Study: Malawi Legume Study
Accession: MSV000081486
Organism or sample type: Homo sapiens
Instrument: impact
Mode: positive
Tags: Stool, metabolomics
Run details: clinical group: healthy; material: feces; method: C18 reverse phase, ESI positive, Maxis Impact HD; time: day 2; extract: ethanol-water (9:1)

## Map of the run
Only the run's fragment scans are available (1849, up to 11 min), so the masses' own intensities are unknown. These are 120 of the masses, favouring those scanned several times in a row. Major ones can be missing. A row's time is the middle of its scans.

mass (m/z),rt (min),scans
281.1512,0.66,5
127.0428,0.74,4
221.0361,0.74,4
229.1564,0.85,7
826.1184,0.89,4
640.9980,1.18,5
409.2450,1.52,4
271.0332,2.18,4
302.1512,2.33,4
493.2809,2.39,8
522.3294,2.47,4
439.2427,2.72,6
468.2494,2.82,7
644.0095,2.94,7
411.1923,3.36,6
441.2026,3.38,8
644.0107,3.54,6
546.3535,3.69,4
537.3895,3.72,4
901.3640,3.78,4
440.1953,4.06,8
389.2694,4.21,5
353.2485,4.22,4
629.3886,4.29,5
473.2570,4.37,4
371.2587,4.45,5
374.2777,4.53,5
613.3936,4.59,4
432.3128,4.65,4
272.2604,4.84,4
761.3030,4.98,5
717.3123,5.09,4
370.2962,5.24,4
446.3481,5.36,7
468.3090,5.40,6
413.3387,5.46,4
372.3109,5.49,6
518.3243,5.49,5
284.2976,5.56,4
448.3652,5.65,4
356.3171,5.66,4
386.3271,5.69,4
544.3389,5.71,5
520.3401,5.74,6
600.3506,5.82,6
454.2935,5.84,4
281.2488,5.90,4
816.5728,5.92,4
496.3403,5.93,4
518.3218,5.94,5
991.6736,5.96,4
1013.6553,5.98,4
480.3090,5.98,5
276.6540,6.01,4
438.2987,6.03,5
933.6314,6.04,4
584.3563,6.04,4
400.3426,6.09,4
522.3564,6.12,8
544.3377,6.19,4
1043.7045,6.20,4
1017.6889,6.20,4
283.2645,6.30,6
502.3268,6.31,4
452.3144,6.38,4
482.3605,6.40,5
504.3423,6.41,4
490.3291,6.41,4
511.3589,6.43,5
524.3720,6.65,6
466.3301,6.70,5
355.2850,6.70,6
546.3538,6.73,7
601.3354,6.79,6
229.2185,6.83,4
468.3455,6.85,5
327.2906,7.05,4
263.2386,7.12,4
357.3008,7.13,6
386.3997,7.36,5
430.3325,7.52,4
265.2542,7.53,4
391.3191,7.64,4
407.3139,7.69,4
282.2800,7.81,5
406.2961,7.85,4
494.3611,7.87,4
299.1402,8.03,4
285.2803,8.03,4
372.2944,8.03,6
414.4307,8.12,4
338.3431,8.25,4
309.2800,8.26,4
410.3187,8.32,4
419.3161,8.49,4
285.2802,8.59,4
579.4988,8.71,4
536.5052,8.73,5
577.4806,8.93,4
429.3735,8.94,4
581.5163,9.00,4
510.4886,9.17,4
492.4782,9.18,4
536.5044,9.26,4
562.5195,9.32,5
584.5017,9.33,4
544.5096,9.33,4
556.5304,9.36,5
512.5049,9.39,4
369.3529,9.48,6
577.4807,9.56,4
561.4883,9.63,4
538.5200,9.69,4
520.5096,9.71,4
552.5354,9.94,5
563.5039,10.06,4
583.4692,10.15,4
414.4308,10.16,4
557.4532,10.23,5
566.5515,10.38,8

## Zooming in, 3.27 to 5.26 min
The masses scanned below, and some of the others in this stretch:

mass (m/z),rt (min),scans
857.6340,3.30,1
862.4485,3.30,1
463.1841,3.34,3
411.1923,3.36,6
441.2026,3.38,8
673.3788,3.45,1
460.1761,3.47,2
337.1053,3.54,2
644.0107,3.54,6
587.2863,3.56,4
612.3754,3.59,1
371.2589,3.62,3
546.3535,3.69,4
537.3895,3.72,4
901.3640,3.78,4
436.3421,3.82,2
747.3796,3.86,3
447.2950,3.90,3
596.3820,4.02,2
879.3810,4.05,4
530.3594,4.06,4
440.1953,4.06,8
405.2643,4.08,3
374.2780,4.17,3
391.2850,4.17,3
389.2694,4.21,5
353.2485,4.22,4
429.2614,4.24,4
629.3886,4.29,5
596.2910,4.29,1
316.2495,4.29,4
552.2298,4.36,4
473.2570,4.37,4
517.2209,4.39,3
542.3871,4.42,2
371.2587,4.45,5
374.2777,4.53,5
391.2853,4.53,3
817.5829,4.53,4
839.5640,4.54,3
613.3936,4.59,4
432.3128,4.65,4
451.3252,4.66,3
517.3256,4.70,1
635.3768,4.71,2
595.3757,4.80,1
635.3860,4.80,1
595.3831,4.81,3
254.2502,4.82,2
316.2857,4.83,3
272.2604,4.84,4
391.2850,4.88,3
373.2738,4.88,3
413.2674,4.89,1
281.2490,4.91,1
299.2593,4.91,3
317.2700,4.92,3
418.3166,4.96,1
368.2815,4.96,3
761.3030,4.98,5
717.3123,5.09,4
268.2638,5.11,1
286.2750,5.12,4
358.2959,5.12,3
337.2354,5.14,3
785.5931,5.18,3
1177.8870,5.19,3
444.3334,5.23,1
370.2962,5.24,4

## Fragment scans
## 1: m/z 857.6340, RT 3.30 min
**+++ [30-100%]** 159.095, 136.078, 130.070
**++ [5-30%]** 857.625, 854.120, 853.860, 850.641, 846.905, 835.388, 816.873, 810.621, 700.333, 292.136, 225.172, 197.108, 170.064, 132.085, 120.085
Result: No confident formula. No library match.

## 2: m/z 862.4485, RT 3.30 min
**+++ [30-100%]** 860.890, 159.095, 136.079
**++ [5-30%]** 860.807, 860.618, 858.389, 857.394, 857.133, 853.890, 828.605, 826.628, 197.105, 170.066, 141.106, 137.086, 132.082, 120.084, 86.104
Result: Tentative composition C48H60N7O8+.

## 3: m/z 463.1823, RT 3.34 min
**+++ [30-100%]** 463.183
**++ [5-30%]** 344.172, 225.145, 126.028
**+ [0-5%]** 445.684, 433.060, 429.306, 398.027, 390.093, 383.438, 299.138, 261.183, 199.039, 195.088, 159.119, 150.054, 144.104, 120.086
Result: Tentative composition C24H28N2NaO6+. A better scan would help confirm this.

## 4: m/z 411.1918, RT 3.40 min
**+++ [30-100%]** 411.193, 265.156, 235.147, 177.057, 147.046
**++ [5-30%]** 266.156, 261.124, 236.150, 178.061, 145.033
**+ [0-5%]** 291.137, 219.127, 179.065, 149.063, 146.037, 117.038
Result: [M+H]+ of C23H26N2O5, probably COc1cc(C=CC(=O)NCCCCNC(=O)C=Cc2ccc(O)cc2)ccc1O. Confidence 0.72. Likely class: Cinnamic acids and derivatives.
Annotated peaks: 147.046: C9H7O2+ coumaroyl acylium | 177.057: C10H9O3+ feruloyl acylium | 235.147: C13H19N2O2+ (piece *NCCCCNC(=O)C=Cc1ccc(O)cc1) | 261.124: C14H17N2O3+ | 265.156: C14H21N2O3+ | 266.156: C18H20NO+ | 411.193: C23H27N2O5+ precursor
Candidates for C23H26N2O5 [M+H]+, with the chance of each: COc1cc(C=CC(=O)NCCCCNC(=O)C=Cc2ccc(O)cc2)ccc1O: 72% | Coumaroyl feruloylputrescine, COc1cc(C=CC(=O)N(CCCCN)C(=O)C=Cc2ccc(O)cc2)ccc1O: 4% | not listed: 24%

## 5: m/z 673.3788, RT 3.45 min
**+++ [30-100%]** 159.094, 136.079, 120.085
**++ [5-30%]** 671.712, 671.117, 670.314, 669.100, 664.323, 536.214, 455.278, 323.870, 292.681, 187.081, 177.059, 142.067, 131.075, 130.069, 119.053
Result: No confident formula. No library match.

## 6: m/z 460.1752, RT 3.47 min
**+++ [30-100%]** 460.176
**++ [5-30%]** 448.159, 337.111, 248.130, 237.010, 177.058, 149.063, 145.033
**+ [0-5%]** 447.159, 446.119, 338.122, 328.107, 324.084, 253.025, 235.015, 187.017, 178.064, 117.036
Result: Tentative composition C27H26NO6+. Confidence 0.53.
Annotated peaks: 117.036: C8H5O+ | 248.130: C14H18NO3+ | 337.111: C20H17O5+ | 338.122: C23H16NO2+ | 460.176: C27H26NO6+ precursor

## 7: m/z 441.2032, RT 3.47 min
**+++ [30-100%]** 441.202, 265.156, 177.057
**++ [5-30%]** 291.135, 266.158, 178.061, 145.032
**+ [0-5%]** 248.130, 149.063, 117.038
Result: [M+H]+ of Diferuloyl putrescine (C24H28N2O6); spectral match. c1(C=CC(=O)NCCCCNC(=O)C=Cc2ccc(O)c(OC)c2)ccc(O)c(OC)c1. Belongs to Phenols.
Annotated peaks: 248.130: C14H18NO3+ (piece *CCCCNC(=O)C=Cc1ccc(O)c(OC)c1) | 265.156: C14H21N2O3+ (piece *NCCCCNC(=O)C=Cc1ccc(O)c(OC)c1) | 291.135: C15H19N2O4+ (piece *C(=O)NCCCCNC(=O)C=Cc1ccc(O)c(OC)c1) | 441.202: C24H29N2O6+ precursor

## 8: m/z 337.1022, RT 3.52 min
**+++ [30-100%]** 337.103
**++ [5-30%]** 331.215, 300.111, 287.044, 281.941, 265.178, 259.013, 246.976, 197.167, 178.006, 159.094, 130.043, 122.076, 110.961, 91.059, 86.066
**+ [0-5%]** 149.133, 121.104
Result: Tentative composition C18H18NaO5+. This ion alone may not settle the call.

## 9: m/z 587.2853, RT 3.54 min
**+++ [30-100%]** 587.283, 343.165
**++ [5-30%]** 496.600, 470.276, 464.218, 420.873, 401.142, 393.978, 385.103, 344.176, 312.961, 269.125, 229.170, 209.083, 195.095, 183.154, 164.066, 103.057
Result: C33H39N4O6+; most likely C33H38N4O6 as [M+H]+. No structure assigned. Confidence 0.92. Likely class: Tetrapyrroles and derivatives. A better scan would help confirm this.
Annotated peaks: 164.066: C4H10N3O4+ | 229.170: C15H21N2+ | 269.125: C11H17N4O4+ | 344.176: C22H22N3O+ | 401.142: C25H21O5+ | 464.218: C26H30N3O5+ | 470.276: C31H36NO3+ | 587.283: C33H39N4O6+ precursor
Candidates for C33H38N4O6 [M+H]+, with the chance of each: C=CC1=C(C)C(Cc2[nH]c(C=C3N=C(CC4NC(=O)C(C)=C4C=C)C(C)=C3CCC(=O)O)c(CCC(=O)O)c2C)NC1=O (in silico): 12% | not listed: 88%

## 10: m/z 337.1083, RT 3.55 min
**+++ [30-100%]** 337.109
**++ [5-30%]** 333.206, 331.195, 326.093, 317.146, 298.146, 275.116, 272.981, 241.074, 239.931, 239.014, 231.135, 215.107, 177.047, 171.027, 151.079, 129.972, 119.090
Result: Tentative composition C18H18NaO5+. This ion alone may not settle the call.

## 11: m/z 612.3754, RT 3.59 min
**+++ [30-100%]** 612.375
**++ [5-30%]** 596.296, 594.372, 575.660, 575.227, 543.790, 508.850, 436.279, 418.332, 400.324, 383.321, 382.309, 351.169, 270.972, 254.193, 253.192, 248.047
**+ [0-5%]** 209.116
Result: Tentative composition C32H54NO10+. Confidence 0.54.
Annotated peaks: 254.193: C18H24N+ | 400.324: C26H42NO2+ | 418.332: C26H44NO3+ | 594.372: C32H52NO9+ (loss of H2O) | 612.375: C32H54NO10+ precursor

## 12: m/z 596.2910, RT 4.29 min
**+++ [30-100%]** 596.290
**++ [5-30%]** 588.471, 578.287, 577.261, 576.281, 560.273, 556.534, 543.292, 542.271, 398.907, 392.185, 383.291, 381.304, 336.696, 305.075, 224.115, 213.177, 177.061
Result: Losses from the precursor: H2O to 578.287, 2 H2O to 560.273. No confident formula. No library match.

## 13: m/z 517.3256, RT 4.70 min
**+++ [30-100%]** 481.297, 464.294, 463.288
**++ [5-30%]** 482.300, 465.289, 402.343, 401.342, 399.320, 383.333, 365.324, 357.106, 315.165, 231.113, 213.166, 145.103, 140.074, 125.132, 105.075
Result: No confident formula. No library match.

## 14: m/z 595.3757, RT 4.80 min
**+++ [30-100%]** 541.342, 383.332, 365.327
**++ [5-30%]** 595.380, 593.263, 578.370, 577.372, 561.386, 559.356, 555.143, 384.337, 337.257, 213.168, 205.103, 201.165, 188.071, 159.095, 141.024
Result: [M+H]+ of C35H50N2O6; a weak lead is Trp-CA, CC(CCC(=O)NC(Cc1c[nH]c2ccccc12)C(=O)O)C1CCC2C3C(O)CC4CC(O)CCC4(C)C3CC(O)C12C or something close to it. Confidence 0.56. Likely class: Steroids and steroid derivatives.
Annotated peaks: 188.071: C11H10NO2+ | 201.165: C15H21+ | 205.103: C16H13+ | 337.257: C24H33O+ | 559.356: C35H47N2O4+ (loss of 2 H2O) | 577.372: C35H49N2O5+ (loss of H2O) | 595.380: C35H51N2O6+ precursor
Candidates for C35H50N2O6 [M+H]+, with the chance of each: Trp-CA, CC(CCC(=O)NC(Cc1c[nH]c2ccccc12)C(=O)O)C1CCC2C3C(O)CC4CC(O)CCC4(C)C3CC(O)C12C: 10% | CC(CCC(=O)n1cc(CC(N)C(=O)O)c2ccccc21)C1CCC2C3C(O)CC4CC(O)CCC4(C)C3CC(O)C12C: 3% | not listed: 87%

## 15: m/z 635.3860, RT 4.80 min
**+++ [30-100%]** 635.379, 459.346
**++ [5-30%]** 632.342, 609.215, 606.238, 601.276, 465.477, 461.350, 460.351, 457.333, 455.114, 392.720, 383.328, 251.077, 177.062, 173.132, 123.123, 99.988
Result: Tentative composition C35H55O10+. A better scan would help confirm this.

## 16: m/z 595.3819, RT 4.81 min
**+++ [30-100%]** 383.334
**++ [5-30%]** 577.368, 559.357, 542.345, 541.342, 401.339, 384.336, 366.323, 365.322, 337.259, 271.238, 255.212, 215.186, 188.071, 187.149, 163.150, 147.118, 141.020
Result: Ion formula C33H55O9+; adduct and structure open. A better scan would help confirm this. Confidence 0.91.
Annotated peaks: 141.020: C6H5O4+ | 147.118: C11H15+ | 163.150: C12H19+ | 187.149: C14H19+ | 255.212: C19H27+ | 337.259: C17H37O6+ | 365.322: C27H41+ | 383.334: C27H43O+ | 541.342: C29H49O9+ (loss of C4H6)

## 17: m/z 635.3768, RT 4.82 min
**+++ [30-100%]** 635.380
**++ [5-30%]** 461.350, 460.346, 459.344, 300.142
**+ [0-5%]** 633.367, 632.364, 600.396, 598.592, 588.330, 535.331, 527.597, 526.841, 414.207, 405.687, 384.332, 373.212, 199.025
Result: Tentative composition C33H56NaO10+. A better scan would help confirm this.

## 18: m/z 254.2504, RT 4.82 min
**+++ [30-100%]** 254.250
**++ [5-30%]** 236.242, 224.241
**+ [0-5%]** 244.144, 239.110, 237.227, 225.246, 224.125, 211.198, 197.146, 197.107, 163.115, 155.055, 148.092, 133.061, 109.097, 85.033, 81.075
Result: Tentative composition C16H32NO+. A better scan would help confirm this.

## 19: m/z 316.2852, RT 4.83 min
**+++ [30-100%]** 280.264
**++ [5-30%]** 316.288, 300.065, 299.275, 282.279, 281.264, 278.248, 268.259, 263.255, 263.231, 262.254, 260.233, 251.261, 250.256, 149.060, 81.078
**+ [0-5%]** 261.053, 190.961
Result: Tentative composition C18H38NO3+. Confidence 0.78.
Annotated peaks: 250.256: C17H32N+ | 262.254: C18H32N+ (loss of 3 H2O) | 280.264: C18H34NO+ (loss of 2 H2O) | 316.288: C18H38NO3+ precursor

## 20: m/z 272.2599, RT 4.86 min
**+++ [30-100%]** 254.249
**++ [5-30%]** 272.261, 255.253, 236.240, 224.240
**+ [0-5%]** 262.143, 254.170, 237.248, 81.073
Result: Ion formula C16H34NO2+; adduct and structure open. A better scan would help confirm this. Confidence 0.95.
Annotated peaks: 224.240: C15H30N+ (loss of CH4O2) | 236.240: C16H30N+ (loss of 2 H2O) | 254.249: C16H32NO+ (loss of H2O) | 272.261: C16H34NO2+ precursor

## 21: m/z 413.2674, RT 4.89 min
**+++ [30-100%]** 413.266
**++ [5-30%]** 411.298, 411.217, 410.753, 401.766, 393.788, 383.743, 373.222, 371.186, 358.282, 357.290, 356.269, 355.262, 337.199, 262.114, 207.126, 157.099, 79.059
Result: Tentative composition C24H38NaO4+. A better scan would help confirm this.

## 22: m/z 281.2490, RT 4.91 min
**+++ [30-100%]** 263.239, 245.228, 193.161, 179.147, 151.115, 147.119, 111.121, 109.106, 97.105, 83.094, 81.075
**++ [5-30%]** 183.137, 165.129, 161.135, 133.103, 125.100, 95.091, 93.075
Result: Ion formula C18H33O2+; adduct and structure open. Much of the strong signal is not assigned to this ion.

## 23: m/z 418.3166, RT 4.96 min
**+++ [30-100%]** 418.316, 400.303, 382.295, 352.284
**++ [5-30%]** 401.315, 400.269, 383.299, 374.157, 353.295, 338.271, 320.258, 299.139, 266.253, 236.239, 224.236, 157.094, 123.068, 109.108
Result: Losses from the precursor: 2 H2O to 382.295. No confident formula. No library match.

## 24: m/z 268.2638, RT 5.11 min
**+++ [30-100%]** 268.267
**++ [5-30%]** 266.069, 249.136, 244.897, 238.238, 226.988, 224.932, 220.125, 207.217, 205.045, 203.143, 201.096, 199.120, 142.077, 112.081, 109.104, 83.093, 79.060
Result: Ion formula C17H34NO+; adduct and structure open. This ion alone may not settle the call.

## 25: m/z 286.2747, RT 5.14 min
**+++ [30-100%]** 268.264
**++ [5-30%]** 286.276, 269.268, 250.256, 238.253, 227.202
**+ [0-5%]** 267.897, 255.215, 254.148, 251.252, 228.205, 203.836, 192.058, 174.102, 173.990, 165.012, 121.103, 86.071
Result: C17H36NO2+; most likely C17H35NO2 as [M+H]+. No structure assigned. A better scan would help confirm this. Confidence 0.74.
Annotated peaks: 121.103: C9H13+ | 227.202: C14H27O2+ (loss of C3H9N) | 238.253: C16H32N+ (loss of CH4O2) | 250.256: C17H32N+ (loss of 2 H2O) | 268.264: C17H34NO+ (loss of H2O) | 286.276: C17H36NO2+ precursor

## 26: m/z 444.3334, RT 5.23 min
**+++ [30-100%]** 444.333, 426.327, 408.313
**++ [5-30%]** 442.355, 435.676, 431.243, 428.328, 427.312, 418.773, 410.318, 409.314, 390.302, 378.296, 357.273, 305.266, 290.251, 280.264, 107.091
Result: Tentative composition C24H46NO6+. Confidence 0.54.
Annotated peaks: 280.264: C18H34NO+ | 390.302: C24H40NO3+ (loss of 3 H2O) | 408.313: C24H42NO4+ (loss of 2 H2O) | 426.327: C24H44NO5+ (loss of H2O) | 444.333: C24H46NO6+ precursor

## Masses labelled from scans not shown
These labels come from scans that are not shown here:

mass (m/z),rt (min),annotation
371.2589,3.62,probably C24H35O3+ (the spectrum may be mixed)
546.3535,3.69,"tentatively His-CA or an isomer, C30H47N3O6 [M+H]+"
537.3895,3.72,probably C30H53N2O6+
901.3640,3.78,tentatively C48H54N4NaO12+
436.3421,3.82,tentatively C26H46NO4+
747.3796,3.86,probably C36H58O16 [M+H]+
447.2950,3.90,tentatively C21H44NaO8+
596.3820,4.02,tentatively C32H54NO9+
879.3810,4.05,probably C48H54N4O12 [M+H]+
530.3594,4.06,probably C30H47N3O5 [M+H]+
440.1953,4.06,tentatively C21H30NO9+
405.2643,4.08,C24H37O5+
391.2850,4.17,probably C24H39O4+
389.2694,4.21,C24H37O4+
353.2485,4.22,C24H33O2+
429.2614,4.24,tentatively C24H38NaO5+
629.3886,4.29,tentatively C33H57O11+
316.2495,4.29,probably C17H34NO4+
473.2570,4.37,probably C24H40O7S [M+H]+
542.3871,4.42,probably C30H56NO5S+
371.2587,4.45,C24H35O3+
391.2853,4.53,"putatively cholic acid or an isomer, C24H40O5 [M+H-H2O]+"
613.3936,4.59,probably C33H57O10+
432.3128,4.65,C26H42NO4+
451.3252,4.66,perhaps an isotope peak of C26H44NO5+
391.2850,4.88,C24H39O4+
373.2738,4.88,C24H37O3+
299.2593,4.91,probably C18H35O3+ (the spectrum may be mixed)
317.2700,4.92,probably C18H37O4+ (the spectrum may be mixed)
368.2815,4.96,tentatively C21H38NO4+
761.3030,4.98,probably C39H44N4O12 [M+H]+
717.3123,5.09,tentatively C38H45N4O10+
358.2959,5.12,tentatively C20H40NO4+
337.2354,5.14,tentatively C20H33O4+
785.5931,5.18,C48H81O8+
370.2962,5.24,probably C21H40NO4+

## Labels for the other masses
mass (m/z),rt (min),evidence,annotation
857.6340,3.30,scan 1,no label
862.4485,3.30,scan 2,tentatively C48H60N7O8+
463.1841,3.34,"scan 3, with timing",probably [M+Na]+ of the molecule that gives 441.2026 (putatively Diferuloyl putrescine)
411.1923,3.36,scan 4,"likely COc1cc(C=CC(=O)NCCCCNC(=O)C=Cc2ccc(O)cc2)ccc1O, C23H26N2O5 [M+H]+"
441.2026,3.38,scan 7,"putatively Diferuloyl putrescine, C24H28N2O6 [M+H]+"
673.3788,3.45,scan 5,no label
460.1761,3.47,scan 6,tentatively C27H26NO6+
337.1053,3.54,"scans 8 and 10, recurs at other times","tentatively C18H18NaO5+ (perhaps background, or a peak's tail)"
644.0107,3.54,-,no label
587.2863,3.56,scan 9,probably C33H38N4O6 [M+H]+
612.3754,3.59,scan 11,tentatively C32H54NO10+
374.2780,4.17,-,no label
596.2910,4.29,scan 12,no label
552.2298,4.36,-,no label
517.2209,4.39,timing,probably [M+2Na-H]+ of the molecule that gives 473.2570 (C24H40O7S)
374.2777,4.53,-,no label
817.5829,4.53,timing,probably [2M+H]+ of the molecule that gives 391.2853 (putatively cholic acid or an isomer)
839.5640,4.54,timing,probably [2M+Na]+ of the molecule that gives 391.2853 (putatively cholic acid or an isomer)
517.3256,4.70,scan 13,no label
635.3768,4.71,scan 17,tentatively C33H56NaO10+
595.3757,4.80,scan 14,"tentatively Trp-CA or an isomer, C35H50N2O6 [M+H]+"
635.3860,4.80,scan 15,tentatively C35H55O10+
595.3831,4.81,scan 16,probably C33H55O9+
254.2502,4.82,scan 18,tentatively C16H32NO+
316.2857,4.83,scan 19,tentatively C18H38NO3+
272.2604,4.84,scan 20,probably C16H34NO2+
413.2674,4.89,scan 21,tentatively C24H38NaO4+
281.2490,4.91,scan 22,probably C18H33O2+ (the spectrum may be mixed)
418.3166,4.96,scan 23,no label
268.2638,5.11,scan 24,probably C17H34NO+
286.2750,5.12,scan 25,probably C17H35NO2 [M+H]+
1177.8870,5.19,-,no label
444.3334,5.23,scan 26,tentatively C24H46NO6+

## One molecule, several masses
- At 3.38 min, 2 masses probably come from one molecule, putatively Diferuloyl putrescine (C24H28N2O6): 441.2026 [M+H]+ and 463.1841 [M+Na]+.
- At 4.37 min, 2 masses probably come from one molecule, C24H40O7S: 473.2570 [M+H]+ and 517.2209 [M+2Na-H]+.
- At 4.53 min, 3 masses probably come from one molecule, putatively cholic acid or an isomer (C24H40O5): 391.2853 [M+H-H2O]+, 817.5829 [2M+H]+ and 839.5640 [2M+Na]+.